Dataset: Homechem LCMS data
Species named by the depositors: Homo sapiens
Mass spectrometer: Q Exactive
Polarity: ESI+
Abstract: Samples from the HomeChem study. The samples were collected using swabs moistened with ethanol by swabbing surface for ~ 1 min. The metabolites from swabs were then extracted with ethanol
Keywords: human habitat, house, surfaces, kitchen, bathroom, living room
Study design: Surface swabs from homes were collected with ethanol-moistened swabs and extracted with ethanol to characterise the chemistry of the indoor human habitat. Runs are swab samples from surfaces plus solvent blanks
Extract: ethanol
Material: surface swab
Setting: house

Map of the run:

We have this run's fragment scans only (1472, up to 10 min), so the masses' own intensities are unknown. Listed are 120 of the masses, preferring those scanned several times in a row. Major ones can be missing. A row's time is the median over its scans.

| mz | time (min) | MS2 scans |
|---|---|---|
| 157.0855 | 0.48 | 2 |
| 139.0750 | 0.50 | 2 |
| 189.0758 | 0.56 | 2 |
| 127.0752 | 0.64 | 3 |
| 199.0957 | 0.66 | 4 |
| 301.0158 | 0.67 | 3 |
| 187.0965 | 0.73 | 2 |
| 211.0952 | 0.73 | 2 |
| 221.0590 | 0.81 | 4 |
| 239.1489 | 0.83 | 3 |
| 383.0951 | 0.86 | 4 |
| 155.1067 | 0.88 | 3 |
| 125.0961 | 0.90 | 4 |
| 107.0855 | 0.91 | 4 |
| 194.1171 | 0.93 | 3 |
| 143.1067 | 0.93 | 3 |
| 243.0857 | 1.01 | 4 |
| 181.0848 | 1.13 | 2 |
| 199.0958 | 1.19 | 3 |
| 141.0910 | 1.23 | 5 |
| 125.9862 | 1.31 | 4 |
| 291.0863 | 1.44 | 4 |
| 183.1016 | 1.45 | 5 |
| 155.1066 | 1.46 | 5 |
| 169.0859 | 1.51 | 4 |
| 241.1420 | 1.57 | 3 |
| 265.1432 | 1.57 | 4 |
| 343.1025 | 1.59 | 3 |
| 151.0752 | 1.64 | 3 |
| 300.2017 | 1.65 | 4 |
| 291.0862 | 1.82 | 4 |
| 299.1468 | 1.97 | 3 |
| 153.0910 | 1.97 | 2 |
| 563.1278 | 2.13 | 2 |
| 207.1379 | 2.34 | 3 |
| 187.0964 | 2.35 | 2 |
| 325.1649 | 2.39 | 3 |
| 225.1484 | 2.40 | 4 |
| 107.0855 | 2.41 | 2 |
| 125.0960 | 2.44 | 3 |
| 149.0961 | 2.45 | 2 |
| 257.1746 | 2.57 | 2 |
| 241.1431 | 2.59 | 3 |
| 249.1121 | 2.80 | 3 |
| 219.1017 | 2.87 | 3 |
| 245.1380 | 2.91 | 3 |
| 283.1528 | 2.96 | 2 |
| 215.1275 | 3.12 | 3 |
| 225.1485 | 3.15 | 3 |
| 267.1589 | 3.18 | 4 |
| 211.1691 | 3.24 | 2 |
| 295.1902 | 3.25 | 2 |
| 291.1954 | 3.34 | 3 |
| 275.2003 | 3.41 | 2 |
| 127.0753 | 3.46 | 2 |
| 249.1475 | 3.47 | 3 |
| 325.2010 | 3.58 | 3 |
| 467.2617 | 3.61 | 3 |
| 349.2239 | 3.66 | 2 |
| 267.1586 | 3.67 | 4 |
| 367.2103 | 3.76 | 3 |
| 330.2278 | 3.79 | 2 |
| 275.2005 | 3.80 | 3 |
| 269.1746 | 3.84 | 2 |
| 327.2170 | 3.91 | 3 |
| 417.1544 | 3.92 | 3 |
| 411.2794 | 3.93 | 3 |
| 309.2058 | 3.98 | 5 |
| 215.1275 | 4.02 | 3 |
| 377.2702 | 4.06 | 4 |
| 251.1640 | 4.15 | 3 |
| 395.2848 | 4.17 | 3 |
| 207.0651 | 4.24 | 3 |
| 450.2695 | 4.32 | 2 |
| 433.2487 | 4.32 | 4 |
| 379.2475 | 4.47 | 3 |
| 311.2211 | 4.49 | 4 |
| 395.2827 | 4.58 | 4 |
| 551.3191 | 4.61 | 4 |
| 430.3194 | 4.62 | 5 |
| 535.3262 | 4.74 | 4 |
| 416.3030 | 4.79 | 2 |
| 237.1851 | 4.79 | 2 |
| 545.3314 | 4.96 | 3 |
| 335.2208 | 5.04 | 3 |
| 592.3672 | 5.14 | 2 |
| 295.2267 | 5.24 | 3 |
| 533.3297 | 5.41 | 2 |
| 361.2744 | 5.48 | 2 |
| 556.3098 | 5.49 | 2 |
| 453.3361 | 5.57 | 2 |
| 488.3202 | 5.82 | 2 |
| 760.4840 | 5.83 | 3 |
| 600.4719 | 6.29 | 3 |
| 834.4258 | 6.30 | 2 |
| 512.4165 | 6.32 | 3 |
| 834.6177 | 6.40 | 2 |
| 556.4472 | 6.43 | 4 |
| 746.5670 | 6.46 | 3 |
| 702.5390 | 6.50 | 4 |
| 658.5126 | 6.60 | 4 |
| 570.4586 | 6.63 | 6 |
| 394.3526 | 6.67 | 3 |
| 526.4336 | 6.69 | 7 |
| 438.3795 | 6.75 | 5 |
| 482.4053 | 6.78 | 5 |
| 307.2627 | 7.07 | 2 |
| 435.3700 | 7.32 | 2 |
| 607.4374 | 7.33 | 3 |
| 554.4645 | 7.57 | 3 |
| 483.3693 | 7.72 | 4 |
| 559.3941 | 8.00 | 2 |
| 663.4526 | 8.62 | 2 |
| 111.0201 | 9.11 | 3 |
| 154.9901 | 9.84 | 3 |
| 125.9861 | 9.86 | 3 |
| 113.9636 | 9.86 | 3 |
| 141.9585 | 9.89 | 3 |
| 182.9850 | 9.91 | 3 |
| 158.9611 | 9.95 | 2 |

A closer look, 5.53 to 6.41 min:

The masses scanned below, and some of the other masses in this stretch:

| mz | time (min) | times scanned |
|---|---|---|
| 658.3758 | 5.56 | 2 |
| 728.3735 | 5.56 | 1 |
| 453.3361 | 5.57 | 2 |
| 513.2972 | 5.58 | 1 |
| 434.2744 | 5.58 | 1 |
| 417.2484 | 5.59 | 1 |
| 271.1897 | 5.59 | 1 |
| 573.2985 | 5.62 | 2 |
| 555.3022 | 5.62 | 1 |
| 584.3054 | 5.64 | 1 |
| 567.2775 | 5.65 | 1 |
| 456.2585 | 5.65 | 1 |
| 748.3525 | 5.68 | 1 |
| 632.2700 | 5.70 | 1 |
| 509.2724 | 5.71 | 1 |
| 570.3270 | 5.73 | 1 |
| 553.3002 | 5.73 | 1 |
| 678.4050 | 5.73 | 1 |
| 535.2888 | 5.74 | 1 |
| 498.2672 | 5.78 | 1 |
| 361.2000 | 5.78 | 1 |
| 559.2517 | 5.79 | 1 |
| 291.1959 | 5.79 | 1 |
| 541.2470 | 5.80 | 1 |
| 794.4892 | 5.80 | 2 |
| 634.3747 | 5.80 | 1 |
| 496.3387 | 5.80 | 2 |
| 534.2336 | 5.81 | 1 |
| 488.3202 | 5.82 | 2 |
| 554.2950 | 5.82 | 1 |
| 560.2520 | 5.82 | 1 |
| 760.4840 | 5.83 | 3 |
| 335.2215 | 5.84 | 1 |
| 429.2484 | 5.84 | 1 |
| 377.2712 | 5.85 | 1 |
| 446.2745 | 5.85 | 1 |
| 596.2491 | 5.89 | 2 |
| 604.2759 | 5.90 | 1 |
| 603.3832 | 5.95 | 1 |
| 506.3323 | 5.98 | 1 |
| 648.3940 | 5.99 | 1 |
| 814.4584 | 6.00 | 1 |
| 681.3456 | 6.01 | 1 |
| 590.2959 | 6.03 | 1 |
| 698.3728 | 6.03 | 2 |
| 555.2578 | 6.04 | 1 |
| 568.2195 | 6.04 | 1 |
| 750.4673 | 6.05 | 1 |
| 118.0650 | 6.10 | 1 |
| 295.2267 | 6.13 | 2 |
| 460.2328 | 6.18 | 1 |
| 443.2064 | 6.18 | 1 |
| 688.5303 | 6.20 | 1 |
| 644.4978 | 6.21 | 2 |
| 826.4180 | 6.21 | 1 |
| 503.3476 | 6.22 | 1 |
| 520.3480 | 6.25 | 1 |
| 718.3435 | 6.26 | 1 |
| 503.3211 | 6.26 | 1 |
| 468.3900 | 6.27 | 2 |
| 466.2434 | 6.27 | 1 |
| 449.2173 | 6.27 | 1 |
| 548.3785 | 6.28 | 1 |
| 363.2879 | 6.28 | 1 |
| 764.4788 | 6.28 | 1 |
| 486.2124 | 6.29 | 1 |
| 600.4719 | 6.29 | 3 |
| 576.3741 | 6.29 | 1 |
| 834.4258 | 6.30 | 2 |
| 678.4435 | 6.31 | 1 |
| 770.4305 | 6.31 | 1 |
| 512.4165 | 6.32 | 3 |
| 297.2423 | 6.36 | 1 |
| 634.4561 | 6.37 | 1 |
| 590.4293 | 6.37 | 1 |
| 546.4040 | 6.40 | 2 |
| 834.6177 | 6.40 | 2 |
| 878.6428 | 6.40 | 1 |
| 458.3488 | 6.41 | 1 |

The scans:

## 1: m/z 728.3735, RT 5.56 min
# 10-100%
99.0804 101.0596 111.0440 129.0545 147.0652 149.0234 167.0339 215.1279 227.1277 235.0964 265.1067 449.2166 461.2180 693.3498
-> Small ions: 147.0652 C6H11O4+, 129.0545 C6H9O3+, 111.0440 C6H7O2+, 101.0596 C5H9O2+, 99.0804 C6H11O+.

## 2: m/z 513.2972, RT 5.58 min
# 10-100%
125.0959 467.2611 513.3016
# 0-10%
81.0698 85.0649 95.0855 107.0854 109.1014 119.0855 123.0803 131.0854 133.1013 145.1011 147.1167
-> Small ions: 147.1167 C11H15+, 145.1011 C11H13+, 133.1013 C10H13+, 131.0854 C10H11+, 125.0959 C8H13O+, 123.0803 C8H11O+, 119.0855 C9H11+, 109.1014 C8H13+, 107.0854 C8H11+, 95.0855 C7H11+, 85.0649 C5H9O+, 81.0698 C6H9+.

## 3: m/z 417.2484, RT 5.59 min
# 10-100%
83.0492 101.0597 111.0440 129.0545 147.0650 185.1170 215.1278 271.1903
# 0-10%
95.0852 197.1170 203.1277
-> Likely formula C21H36O8 ([M+H]+, ion C21H37O8+).
Peak formulas, by exact mass:
- 271.1903 C15H27O4+
- 215.1278 C11H19O4+
- 203.1277 C10H19O4+
- 185.1170 C10H17O3+
- 147.0650 C6H11O4+
- 129.0545 C6H9O3+
- 111.0440 C6H7O2+
- 101.0597 C5H9O2+
- 83.0492 C5H7O+

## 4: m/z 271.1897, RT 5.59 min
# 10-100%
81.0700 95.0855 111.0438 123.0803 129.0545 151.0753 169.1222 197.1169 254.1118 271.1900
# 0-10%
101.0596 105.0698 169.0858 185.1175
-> Ion formula probably C15H27O4+.
Peak formulas, by exact mass:
- 271.1900 C15H27O4+ (precursor)
- 197.1169 C11H17O3+
- 185.1175 C10H17O3+
- 169.1222 C10H17O2+
- 169.0858 C9H13O3+
- 129.0545 C6H9O3+
- 123.0803 C8H11O+
- 111.0438 C6H7O2+
- 105.0698 C8H9+
- 101.0596 C5H9O2+
- 95.0855 C7H11+
- 81.0700 C6H9+

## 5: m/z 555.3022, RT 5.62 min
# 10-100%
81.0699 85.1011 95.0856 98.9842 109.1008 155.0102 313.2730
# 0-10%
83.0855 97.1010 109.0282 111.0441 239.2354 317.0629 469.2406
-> Small ions: 111.0441 C6H7O2+, 109.1008 C8H13+, 97.1010 C7H13+, 95.0856 C7H11+, 85.1011 C6H13+, 83.0855 C6H11+, 81.0699 C6H9+.

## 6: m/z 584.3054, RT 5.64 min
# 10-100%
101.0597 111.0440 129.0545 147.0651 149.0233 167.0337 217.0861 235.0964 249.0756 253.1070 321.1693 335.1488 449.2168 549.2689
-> Likely formula C29H42O11 ([M+NH4]+, ion C29H46NO11+).
Peak formulas, by exact mass:
- 549.2689 C29H41O10+
- 449.2168 C24H33O8+
- 335.1488 C18H23O6+
- 321.1693 C18H25O5+
- 253.1070 C13H17O5+
- 249.0756 C13H13O5+
- 235.0964 C13H15O4+
- 217.0861 C13H13O3+
- 167.0337 C8H7O4+
- 149.0233 C8H5O3+
- 147.0651 C6H11O4+
- 129.0545 C6H9O3+
- 111.0440 C6H7O2+
- 101.0597 C5H9O2+

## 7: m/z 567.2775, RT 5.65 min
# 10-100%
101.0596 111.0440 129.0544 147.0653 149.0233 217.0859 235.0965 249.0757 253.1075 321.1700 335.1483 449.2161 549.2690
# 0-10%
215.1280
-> Appears at about the same time as scan 6, and together they fit one molecule, C29H42O11, as [M+NH4]+ there and [M+H]+ here. The ion is then C29H43O11+.
Peak formulas, by exact mass:
- 549.2690 C29H41O10+
- 449.2161 C24H33O8+
- 335.1483 C18H23O6+
- 321.1700 C18H25O5+
- 253.1075 C13H17O5+
- 249.0757 C13H13O5+
- 235.0965 C13H15O4+
- 217.0859 C13H13O3+
- 215.1280 C11H19O4+
- 149.0233 C8H5O3+
- 147.0653 C6H11O4+
- 129.0544 C6H9O3+
- 111.0440 C6H7O2+
- 101.0596 C5H9O2+

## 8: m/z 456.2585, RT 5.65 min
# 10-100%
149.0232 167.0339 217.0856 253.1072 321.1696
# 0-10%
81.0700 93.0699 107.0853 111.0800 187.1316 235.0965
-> Likely formula C23H34O8 ([M+NH4]+, ion C23H38NO8+).
Peak formulas, by exact mass:
- 321.1696 C18H25O5+
- 253.1072 C13H17O5+
- 235.0965 C13H15O4+
- 217.0856 C13H13O3+
- 167.0339 C8H7O4+
- 149.0232 C8H5O3+
- 111.0800 C7H11O+
- 93.0699 C7H9+
- 81.0700 C6H9+

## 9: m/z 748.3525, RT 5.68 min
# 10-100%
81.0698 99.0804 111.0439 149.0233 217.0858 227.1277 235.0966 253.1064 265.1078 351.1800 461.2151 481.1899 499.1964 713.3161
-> Ranked ion formulas (unconfirmed): C38H54NO14+ 0.13. Mass differences fit H2O + NH3 to 713.3161. Small ions: 111.0439 C6H7O2+, 99.0804 C6H11O+, 81.0698 C6H9+.

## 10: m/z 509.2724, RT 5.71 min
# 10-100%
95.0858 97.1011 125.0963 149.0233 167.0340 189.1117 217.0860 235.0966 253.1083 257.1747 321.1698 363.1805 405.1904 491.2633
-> Small ions: 125.0963 C8H13O+, 97.1011 C7H13+, 95.0858 C7H11+.

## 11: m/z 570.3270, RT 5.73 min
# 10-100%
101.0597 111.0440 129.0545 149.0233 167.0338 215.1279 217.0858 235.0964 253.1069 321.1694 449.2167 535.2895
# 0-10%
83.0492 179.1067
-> Ion formula probably C29H48NO10+. This ion alone may not settle the call.
Peak formulas, by exact mass:
- 535.2895 C29H43O9+
- 321.1694 C18H25O5+
- 253.1069 C13H17O5+
- 235.0964 C13H15O4+
- 217.0858 C13H13O3+
- 215.1279 C11H19O4+
- 179.1067 C11H15O2+
- 167.0338 C8H7O4+
- 149.0233 C8H5O3+
- 129.0545 C6H9O3+
- 111.0440 C6H7O2+
- 101.0597 C5H9O2+
- 83.0492 C5H7O+

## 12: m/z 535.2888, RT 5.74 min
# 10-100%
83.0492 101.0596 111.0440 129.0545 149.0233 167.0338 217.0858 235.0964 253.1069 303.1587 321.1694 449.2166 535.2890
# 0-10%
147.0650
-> Ion formula probably C29H43O9+. This ion alone may not settle the call.
Peak formulas, by exact mass:
- 535.2890 C29H43O9+ (precursor)
- 449.2166 C24H33O8+
- 321.1694 C18H25O5+
- 303.1587 C18H23O4+
- 253.1069 C13H17O5+
- 235.0964 C13H15O4+
- 217.0858 C13H13O3+
- 167.0338 C8H7O4+
- 149.0233 C8H5O3+
- 147.0650 C6H11O4+
- 129.0545 C6H9O3+
- 111.0440 C6H7O2+
- 101.0596 C5H9O2+
- 83.0492 C5H7O+

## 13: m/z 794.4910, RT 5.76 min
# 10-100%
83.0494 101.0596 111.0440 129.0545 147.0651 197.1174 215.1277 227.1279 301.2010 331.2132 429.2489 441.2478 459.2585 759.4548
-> Ion formula probably C39H72NO15+.
Peak formulas, by exact mass:
- 459.2585 C23H39O9+
- 441.2478 C23H37O8+
- 429.2489 C22H37O8+
- 331.2132 C20H29NO3+•
- 301.2010 C16H29O5+
- 227.1279 C12H19O4+
- 215.1277 C11H19O4+
- 197.1174 C11H17O3+
- 147.0651 C6H11O4+
- 129.0545 C6H9O3+
- 111.0440 C6H7O2+
- 101.0596 C5H9O2+
- 83.0494 C5H7O+

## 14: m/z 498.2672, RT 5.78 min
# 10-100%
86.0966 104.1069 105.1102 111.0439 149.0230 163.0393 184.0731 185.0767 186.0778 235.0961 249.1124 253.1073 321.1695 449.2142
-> Small ions: 111.0439 C6H7O2+, 104.1069 C5H14NO+, 86.0966 C5H12N+.

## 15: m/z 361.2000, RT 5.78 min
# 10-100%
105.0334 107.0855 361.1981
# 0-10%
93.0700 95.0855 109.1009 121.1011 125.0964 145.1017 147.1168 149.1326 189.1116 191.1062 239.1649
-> Ranked ion formulas (unconfirmed): C21H29O5+ 0.35. Small ions: 149.1326 C11H17+, 125.0964 C8H13O+, 121.1011 C9H13+, 109.1009 C8H13+, 107.0855 C8H11+, 95.0855 C7H11+, 93.0700 C7H9+.

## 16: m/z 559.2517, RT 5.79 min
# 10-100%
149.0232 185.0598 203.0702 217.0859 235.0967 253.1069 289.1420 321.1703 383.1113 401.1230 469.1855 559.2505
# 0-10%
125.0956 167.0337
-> Ion formula probably C28H40NaO10+. This ion alone may not settle the call.
Peak formulas, by exact mass:
- 559.2505 C28H40NaO10+ (precursor)
- 321.1703 C18H25O5+
- 253.1069 C13H17O5+
- 235.0967 C13H15O4+
- 217.0859 C13H13O3+
- 203.0702 C12H11O3+
- 185.0598 C12H9O2+
- 167.0337 C8H7O4+
- 149.0232 C8H5O3+
- 125.0956 C8H13O+

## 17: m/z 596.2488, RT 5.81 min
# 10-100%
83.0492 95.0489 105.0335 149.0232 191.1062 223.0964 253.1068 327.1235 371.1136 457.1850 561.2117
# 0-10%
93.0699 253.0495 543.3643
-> Ranked ion formulas (unconfirmed): C32H38NO10+ 0.66. If C32H38NO10+: assigned product ions: 561.2117 C32H33O9+, 457.1850 C25H29O8+, 371.1136 C20H19O7+, 327.1235 C19H19O5+, 253.1068 C13H17O5+, 253.0495 C15H9O4+, 223.0964 C12H15O4+, 191.1062 C12H15O2+, 149.0232 C8H5O3+, 105.0335 C7H5O+, 95.0489 C6H7O+, 93.0699 C7H9+, 83.0492 C5H7O+. Mass differences fit H2O + NH3 to 561.2117.

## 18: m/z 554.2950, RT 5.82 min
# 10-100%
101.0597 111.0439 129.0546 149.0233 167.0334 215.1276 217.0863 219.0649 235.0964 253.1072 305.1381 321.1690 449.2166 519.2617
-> Likely formula C28H40O10 ([M+NH4]+, ion C28H44NO10+).
Peak formulas, by exact mass:
- 449.2166 C24H33O8+
- 321.1690 C18H25O5+
- 305.1381 C17H21O5+
- 253.1072 C13H17O5+
- 235.0964 C13H15O4+
- 219.0649 C12H11O4+
- 217.0863 C13H13O3+
- 215.1276 C11H19O4+
- 167.0334 C8H7O4+
- 149.0233 C8H5O3+
- 129.0546 C6H9O3+
- 111.0439 C6H7O2+
- 101.0597 C5H9O2+

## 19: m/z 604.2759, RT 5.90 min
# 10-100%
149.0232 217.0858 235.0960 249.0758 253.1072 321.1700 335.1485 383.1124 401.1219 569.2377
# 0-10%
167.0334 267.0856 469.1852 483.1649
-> Likely formula C31H38O11 ([M+NH4]+, ion C31H42NO11+).
Peak formulas, by exact mass:
- 569.2377 C31H37O10+
- 469.1852 C26H29O8+
- 401.1219 C21H21O8+
- 383.1124 C21H19O7+
- 335.1485 C18H23O6+
- 321.1700 C18H25O5+
- 267.0856 C13H15O6+
- 253.1072 C13H17O5+
- 249.0758 C13H13O5+
- 235.0960 C13H15O4+
- 217.0858 C13H13O3+
- 167.0334 C8H7O4+
- 149.0232 C8H5O3+

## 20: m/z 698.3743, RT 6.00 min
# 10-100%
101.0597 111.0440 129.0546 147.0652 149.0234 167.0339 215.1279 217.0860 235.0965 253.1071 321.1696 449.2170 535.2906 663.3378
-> Ranked ion formulas (unconfirmed): C35H56NO13+ 0.73. If right, neutral C35H52O13, [M+NH4]+. If C35H56NO13+: assigned ions: 663.3378 C35H51O12+, 535.2906 C29H43O9+, 449.2170 C24H33O8+, 321.1696 C18H25O5+, 253.1071 C13H17O5+, 235.0965 C13H15O4+, 217.0860 C13H13O3+, 215.1279 C11H19O4+, 167.0339 C8H7O4+, 149.0234 C8H5O3+, 147.0652 C6H11O4+, 129.0546 C6H9O3+, 111.0440 C6H7O2+, 101.0597 C5H9O2+. Mass differences fit H2O + NH3 to 663.3378.

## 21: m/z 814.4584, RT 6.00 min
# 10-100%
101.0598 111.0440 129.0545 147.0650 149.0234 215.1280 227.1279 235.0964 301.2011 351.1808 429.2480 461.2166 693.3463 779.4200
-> Mass differences fit H2O + NH3 to 779.4200. Small ions: 147.0650 C6H11O4+, 129.0545 C6H9O3+, 111.0440 C6H7O2+, 101.0598 C5H9O2+.

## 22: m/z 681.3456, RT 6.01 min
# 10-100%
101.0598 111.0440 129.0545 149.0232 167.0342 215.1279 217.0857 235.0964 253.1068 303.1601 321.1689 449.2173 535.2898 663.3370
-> Ranked ion formulas (unconfirmed): C35H53O13+ 0.62; C33H54NaO13+ 0.24. If right, neutral C35H52O13, [M+H]+. If C35H53O13+: peaks explained: 663.3370 C35H51O12+, 535.2898 C29H43O9+, 449.2173 C24H33O8+, 321.1689 C18H25O5+, 253.1068 C13H17O5+, 235.0964 C13H15O4+, 217.0857 C13H13O3+, 215.1279 C11H19O4+, 167.0342 C8H7O4+, 149.0232 C8H5O3+, 129.0545 C6H9O3+, 111.0440 C6H7O2+, 101.0598 C5H9O2+.

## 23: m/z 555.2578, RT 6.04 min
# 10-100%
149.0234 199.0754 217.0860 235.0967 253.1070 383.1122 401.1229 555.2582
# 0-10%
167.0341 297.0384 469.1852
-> Ion formula probably C31H39O9+. This ion alone may not settle the call.
Peak formulas, by exact mass:
- 555.2582 C31H39O9+ (precursor)
- 469.1852 C26H29O8+
- 401.1229 C21H21O8+
- 383.1122 C21H19O7+
- 297.0384 C16H9O6+
- 253.1070 C13H17O5+
- 235.0967 C13H15O4+
- 217.0860 C13H13O3+
- 199.0754 C13H11O2+
- 167.0341 C8H7O4+
- 149.0234 C8H5O3+

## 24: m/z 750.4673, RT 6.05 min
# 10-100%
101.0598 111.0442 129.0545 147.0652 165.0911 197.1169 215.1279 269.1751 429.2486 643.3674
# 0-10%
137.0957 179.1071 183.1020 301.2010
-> Ion formula probably C34H72NO14S+. This ion alone may not settle the call.
Peak formulas, by exact mass:
- 301.2010 C16H29O5+
- 269.1751 C15H25O4+
- 215.1279 C11H19O4+
- 197.1169 C11H17O3+
- 183.1020 C10H15O3+
- 179.1071 C11H15O2+
- 165.0911 C10H13O2+
- 147.0652 C6H11O4+
- 137.0957 C9H13O+
- 129.0545 C6H9O3+
- 111.0442 C6H7O2+
- 101.0598 C5H9O2+

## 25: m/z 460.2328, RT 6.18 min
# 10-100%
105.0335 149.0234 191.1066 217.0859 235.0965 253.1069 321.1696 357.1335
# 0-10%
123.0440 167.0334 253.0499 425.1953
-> Likely formula C25H30O7 ([M+NH4]+, ion C25H34NO7+). Likely class: Benzene and substituted derivatives.
Peak formulas, by exact mass:
- 425.1953 C25H29O6+
- 357.1335 C20H21O6+
- 321.1696 C18H25O5+
- 253.1069 C13H17O5+
- 253.0499 C15H9O4+
- 235.0965 C13H15O4+
- 217.0859 C13H13O3+
- 191.1066 C12H15O2+
- 167.0334 C8H7O4+
- 149.0234 C8H5O3+
- 123.0440 C7H7O2+
- 105.0335 C7H5O+

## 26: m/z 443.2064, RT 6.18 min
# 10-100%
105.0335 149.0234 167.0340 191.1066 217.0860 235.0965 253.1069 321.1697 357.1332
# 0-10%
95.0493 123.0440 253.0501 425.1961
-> Appears at about the same time as scan 25, and together they fit one molecule, C25H30O7, as [M+NH4]+ there and [M+H]+ here. So this ion is probably C25H31O7+.
Peak formulas, by exact mass:
- 357.1332 C20H21O6+
- 321.1697 C18H25O5+
- 253.1069 C13H17O5+
- 253.0501 C15H9O4+
- 235.0965 C13H15O4+
- 217.0860 C13H13O3+
- 191.1066 C12H15O2+
- 167.0340 C8H7O4+
- 149.0234 C8H5O3+
- 123.0440 C7H7O2+
- 105.0335 C7H5O+

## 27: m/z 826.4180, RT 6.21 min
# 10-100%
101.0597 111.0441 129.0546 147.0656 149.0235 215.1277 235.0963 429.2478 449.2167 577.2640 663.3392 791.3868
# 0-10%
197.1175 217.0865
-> Small ions: 147.0656 C6H11O4+, 129.0546 C6H9O3+, 111.0441 C6H7O2+, 101.0597 C5H9O2+.

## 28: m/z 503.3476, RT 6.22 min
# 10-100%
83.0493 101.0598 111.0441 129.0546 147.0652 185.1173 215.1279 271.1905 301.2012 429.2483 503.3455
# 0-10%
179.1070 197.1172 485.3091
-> Small ions: 147.0652 C6H11O4+, 129.0546 C6H9O3+, 111.0441 C6H7O2+, 101.0598 C5H9O2+, 83.0493 C5H7O+.

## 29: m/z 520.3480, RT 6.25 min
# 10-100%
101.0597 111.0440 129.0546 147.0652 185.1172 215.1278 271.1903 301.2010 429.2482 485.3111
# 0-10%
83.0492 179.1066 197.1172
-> Likely formula C26H46O9 ([M+NH4]+, ion C26H50NO9+). Likely class: Carboxylic acids and derivatives.
Peak formulas, by exact mass:
- 485.3111 C26H45O8+
- 301.2010 C16H29O5+
- 271.1903 C15H27O4+
- 215.1278 C11H19O4+
- 197.1172 C11H17O3+
- 185.1172 C10H17O3+
- 179.1066 C11H15O2+
- 147.0652 C6H11O4+
- 129.0546 C6H9O3+
- 111.0440 C6H7O2+
- 101.0597 C5H9O2+
- 83.0492 C5H7O+

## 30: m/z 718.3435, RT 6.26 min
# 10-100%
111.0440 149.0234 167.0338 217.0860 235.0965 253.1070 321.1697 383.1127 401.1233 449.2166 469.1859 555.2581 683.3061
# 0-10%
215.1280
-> Likely formula C37H48O13 ([M+NH4]+, ion C37H52NO13+).
Peak formulas, by exact mass:
- 683.3061 C37H47O12+
- 555.2581 C31H39O9+
- 469.1859 C26H29O8+
- 449.2166 C24H33O8+
- 401.1233 C21H21O8+
- 383.1127 C21H19O7+
- 321.1697 C18H25O5+
- 253.1070 C13H17O5+
- 235.0965 C13H15O4+
- 217.0860 C13H13O3+
- 215.1280 C11H19O4+
- 167.0338 C8H7O4+
- 149.0234 C8H5O3+
- 111.0440 C6H7O2+

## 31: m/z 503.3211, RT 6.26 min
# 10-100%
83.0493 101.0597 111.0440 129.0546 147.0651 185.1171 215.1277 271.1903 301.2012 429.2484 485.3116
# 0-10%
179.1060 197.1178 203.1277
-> Elutes with scan 29, and together they fit one molecule, C26H46O9, as [M+NH4]+ there and [M+H]+ here. The ion is then C26H47O9+.
Peak formulas, by exact mass:
- 485.3116 C26H45O8+
- 429.2484 C22H37O8+
- 301.2012 C16H29O5+
- 271.1903 C15H27O4+
- 215.1277 C11H19O4+
- 197.1178 C11H17O3+
- 185.1171 C10H17O3+
- 147.0651 C6H11O4+
- 129.0546 C6H9O3+
- 111.0440 C6H7O2+
- 101.0597 C5H9O2+
- 83.0493 C5H7O+

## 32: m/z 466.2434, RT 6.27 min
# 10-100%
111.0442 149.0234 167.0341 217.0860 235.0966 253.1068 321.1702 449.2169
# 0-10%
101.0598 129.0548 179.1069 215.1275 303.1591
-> Likely formula C24H32O8 ([M+NH4]+, ion C24H36NO8+).
Peak formulas, by exact mass:
- 449.2169 C24H33O8+
- 321.1702 C18H25O5+
- 303.1591 C18H23O4+
- 253.1068 C13H17O5+
- 235.0966 C13H15O4+
- 217.0860 C13H13O3+
- 179.1069 C11H15O2+
- 167.0341 C8H7O4+
- 149.0234 C8H5O3+
- 129.0548 C6H9O3+
- 111.0442 C6H7O2+
- 101.0598 C5H9O2+

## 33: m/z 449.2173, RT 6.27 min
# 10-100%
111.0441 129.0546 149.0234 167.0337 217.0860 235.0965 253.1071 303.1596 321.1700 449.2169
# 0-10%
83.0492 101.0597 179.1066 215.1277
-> Comes out with scan 32, and together they fit one molecule, C24H32O8, as [M+NH4]+ there and [M+H]+ here. That would make the ion C24H33O8+.
Peak formulas, by exact mass:
- 449.2169 C24H33O8+ (precursor)
- 321.1700 C18H25O5+
- 303.1596 C18H23O4+
- 253.1071 C13H17O5+
- 235.0965 C13H15O4+
- 217.0860 C13H13O3+
- 215.1277 C11H19O4+
- 179.1066 C11H15O2+
- 167.0337 C8H7O4+
- 149.0234 C8H5O3+
- 129.0546 C6H9O3+
- 111.0441 C6H7O2+
- 101.0597 C5H9O2+
- 83.0492 C5H7O+

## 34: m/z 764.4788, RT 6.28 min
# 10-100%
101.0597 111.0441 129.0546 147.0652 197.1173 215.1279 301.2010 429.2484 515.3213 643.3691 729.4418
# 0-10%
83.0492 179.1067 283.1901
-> Likely formula C38H66O14 ([M+NH4]+, ion C38H70NO14+).
Peak formulas, by exact mass:
- 729.4418 C38H65O13+
- 515.3213 C27H47O9+
- 429.2484 C22H37O8+
- 301.2010 C16H29O5+
- 283.1901 C16H27O4+
- 215.1279 C11H19O4+
- 197.1173 C11H17O3+
- 179.1067 C11H15O2+
- 147.0652 C6H11O4+
- 129.0546 C6H9O3+
- 111.0441 C6H7O2+
- 101.0597 C5H9O2+
- 83.0492 C5H7O+

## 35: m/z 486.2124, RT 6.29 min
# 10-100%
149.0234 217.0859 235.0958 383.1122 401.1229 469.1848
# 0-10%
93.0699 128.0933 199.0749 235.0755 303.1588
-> Likely formula C26H28O8 ([M+NH4]+, ion C26H32NO8+).
Possible structures for C26H28O8 [M+NH4]+ (probability):
- CC1(C)COC(=O)c2cccc(c2)C(=O)OCC(C)(C)COC(=O)c2cccc(c2)C(=O)OC1, p=0.17
- CC1(C)COC(=O)c2ccc(cc2)C(=O)OCC(C)(C)COC(=O)c2ccc(cc2)C(=O)OC1, p=0.16
- O=C1OCCCCCOC(=O)c2ccc(cc2)C(=O)OCCCCCOC(=O)c2ccc1cc2, p=0.15
- CC1(C)COC(=O)c2ccccc2C(=O)OCC(C)(C)COC(=O)c2ccccc2C(=O)OC1, p=0.04
- not listed, p=0.48
Peak formulas, by exact mass:
- 469.1848 C26H29O8+
- 401.1229 C21H21O8+
- 383.1122 C21H19O7+
- 235.0958 C13H15O4+
- 235.0755 C16H11O2+
- 217.0859 C13H13O3+
- 199.0749 C13H11O2+
- 149.0234 C8H5O3+
- 93.0699 C7H9+

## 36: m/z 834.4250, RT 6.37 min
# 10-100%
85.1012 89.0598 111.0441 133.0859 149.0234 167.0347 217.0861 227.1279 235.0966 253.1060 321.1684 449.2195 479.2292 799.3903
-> Small ions: 133.0859 C6H13O3+, 111.0441 C6H7O2+, 89.0598 C4H9O2+, 85.1012 C6H13+.

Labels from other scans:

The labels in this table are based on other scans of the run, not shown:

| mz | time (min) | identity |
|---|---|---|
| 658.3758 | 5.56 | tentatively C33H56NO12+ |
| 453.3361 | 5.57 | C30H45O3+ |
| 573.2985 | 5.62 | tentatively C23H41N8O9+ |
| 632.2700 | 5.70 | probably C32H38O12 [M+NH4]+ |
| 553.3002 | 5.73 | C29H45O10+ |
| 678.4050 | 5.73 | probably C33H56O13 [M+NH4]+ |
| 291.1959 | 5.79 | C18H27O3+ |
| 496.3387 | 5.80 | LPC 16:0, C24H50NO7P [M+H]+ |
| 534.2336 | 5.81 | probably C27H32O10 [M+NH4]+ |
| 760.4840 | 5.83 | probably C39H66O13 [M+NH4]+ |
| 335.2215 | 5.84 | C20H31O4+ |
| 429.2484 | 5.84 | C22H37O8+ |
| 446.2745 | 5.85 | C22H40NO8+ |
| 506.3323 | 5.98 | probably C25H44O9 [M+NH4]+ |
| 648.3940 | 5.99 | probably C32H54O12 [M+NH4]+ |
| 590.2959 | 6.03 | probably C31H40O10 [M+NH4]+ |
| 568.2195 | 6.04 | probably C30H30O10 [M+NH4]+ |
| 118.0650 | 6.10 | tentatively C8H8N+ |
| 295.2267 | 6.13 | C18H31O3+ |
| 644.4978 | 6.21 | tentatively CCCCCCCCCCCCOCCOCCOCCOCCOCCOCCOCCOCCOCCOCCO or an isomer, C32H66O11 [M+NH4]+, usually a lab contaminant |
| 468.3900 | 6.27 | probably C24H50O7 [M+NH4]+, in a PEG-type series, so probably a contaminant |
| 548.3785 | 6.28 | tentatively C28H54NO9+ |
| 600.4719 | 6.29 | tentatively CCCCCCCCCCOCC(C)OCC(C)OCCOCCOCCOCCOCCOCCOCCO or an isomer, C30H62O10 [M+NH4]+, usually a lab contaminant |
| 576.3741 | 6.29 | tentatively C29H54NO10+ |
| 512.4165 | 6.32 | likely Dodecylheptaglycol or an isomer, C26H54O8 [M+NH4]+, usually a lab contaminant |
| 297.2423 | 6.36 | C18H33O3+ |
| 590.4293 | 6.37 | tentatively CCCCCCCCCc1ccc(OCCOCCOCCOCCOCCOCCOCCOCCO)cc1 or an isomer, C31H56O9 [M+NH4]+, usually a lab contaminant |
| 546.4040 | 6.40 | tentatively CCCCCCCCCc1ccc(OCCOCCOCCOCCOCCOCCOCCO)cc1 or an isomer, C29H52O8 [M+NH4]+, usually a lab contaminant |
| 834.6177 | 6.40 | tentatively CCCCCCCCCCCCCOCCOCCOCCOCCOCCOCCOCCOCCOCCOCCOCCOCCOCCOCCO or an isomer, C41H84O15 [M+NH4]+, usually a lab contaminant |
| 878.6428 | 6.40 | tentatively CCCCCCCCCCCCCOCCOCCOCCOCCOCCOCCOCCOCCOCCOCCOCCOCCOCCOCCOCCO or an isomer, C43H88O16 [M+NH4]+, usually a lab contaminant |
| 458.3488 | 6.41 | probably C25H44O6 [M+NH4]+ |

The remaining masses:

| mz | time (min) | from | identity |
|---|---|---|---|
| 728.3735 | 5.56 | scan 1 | no label |
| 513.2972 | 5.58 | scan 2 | no label |
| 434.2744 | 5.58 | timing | probably [M+NH4]+ of the molecule that gives 417.2484 (C21H36O8) |
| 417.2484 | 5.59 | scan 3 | probably C21H36O8 [M+H]+ |
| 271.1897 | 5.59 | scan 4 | tentatively C15H27O4+ |
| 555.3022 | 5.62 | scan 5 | no label |
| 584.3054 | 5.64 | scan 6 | probably C29H42O11 [M+NH4]+ |
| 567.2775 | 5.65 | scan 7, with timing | probably [M+H]+ of the molecule that gives 584.3054 (C29H42O11) |
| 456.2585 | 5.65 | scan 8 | probably C23H34O8 [M+NH4]+ |
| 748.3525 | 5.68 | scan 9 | no label |
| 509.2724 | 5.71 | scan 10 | no label |
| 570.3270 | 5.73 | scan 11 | tentatively C29H48NO10+ |
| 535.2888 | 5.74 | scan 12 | tentatively C29H43O9+ |
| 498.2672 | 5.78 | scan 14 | no label |
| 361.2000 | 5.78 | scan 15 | no label |
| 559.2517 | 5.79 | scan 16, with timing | probably [M+Na]+ of the molecule that gives 554.2950 (C28H40O10) |
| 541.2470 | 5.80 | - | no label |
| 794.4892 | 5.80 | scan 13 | tentatively C39H72NO15+ |
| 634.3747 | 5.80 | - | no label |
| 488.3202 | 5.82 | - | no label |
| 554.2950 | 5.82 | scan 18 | probably C28H40O10 [M+NH4]+ |
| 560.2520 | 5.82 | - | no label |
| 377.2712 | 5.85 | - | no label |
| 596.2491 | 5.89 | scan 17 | no label |
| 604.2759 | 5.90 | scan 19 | probably C31H38O11 [M+NH4]+ |
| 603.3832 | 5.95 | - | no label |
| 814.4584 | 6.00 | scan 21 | no label |
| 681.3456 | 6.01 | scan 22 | no label |
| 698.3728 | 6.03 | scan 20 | no label |
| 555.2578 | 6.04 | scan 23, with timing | probably [M+H-H2O]+ of the molecule that gives 590.2959 (C31H40O10) |
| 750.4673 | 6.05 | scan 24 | tentatively C34H72NO14S+ |
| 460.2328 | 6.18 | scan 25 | probably C25H30O7 [M+NH4]+ |
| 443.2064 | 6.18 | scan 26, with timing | probably [M+H]+ of the molecule that gives 460.2328 (C25H30O7) |
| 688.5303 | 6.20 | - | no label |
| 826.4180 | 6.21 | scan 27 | no label |
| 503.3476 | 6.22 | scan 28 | no label |
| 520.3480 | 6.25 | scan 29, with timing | probably [M+NH4]+ of the molecule that gives 503.3211 (C26H46O9) |
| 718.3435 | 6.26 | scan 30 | probably C37H48O13 [M+NH4]+ |
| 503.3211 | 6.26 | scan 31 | probably C26H46O9 [M+H]+ |
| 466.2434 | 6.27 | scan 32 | probably C24H32O8 [M+NH4]+ |
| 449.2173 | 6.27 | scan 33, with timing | probably [M+H]+ of the molecule that gives 466.2434 (C24H32O8) |
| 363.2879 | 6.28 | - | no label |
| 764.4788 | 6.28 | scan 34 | probably C38H66O14 [M+NH4]+ |
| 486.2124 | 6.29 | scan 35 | probably C26H28O8 [M+NH4]+ |
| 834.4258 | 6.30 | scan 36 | no label |
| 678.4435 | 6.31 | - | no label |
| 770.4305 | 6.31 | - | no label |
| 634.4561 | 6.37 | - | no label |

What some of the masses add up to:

- At 5.59 min, 2 masses probably come from one molecule, C21H36O8: 417.2484 [M+H]+ and 434.2744 [M+NH4]+.
- At 5.64 min, 2 masses probably come from one molecule, C29H42O11: 584.3054 [M+NH4]+ and 567.2775 [M+H]+.
- At 5.82 min, 2 masses probably come from one molecule, C28H40O10: 554.2950 [M+NH4]+ and 559.2517 [M+Na]+.
- At 6.03 min, 2 masses probably come from one molecule, C31H40O10: 590.2959 [M+NH4]+ and 555.2578 [M+H-H2O]+.
- At 6.18 min, 2 masses probably come from one molecule, C25H30O7: 460.2328 [M+NH4]+ and 443.2064 [M+H]+.
- At 6.26 min, 2 masses probably come from one molecule, C26H46O9: 503.3211 [M+H]+ and 520.3480 [M+NH4]+.
- At 6.27 min, 2 masses probably come from one molecule, C24H32O8: 466.2434 [M+NH4]+ and 449.2173 [M+H]+.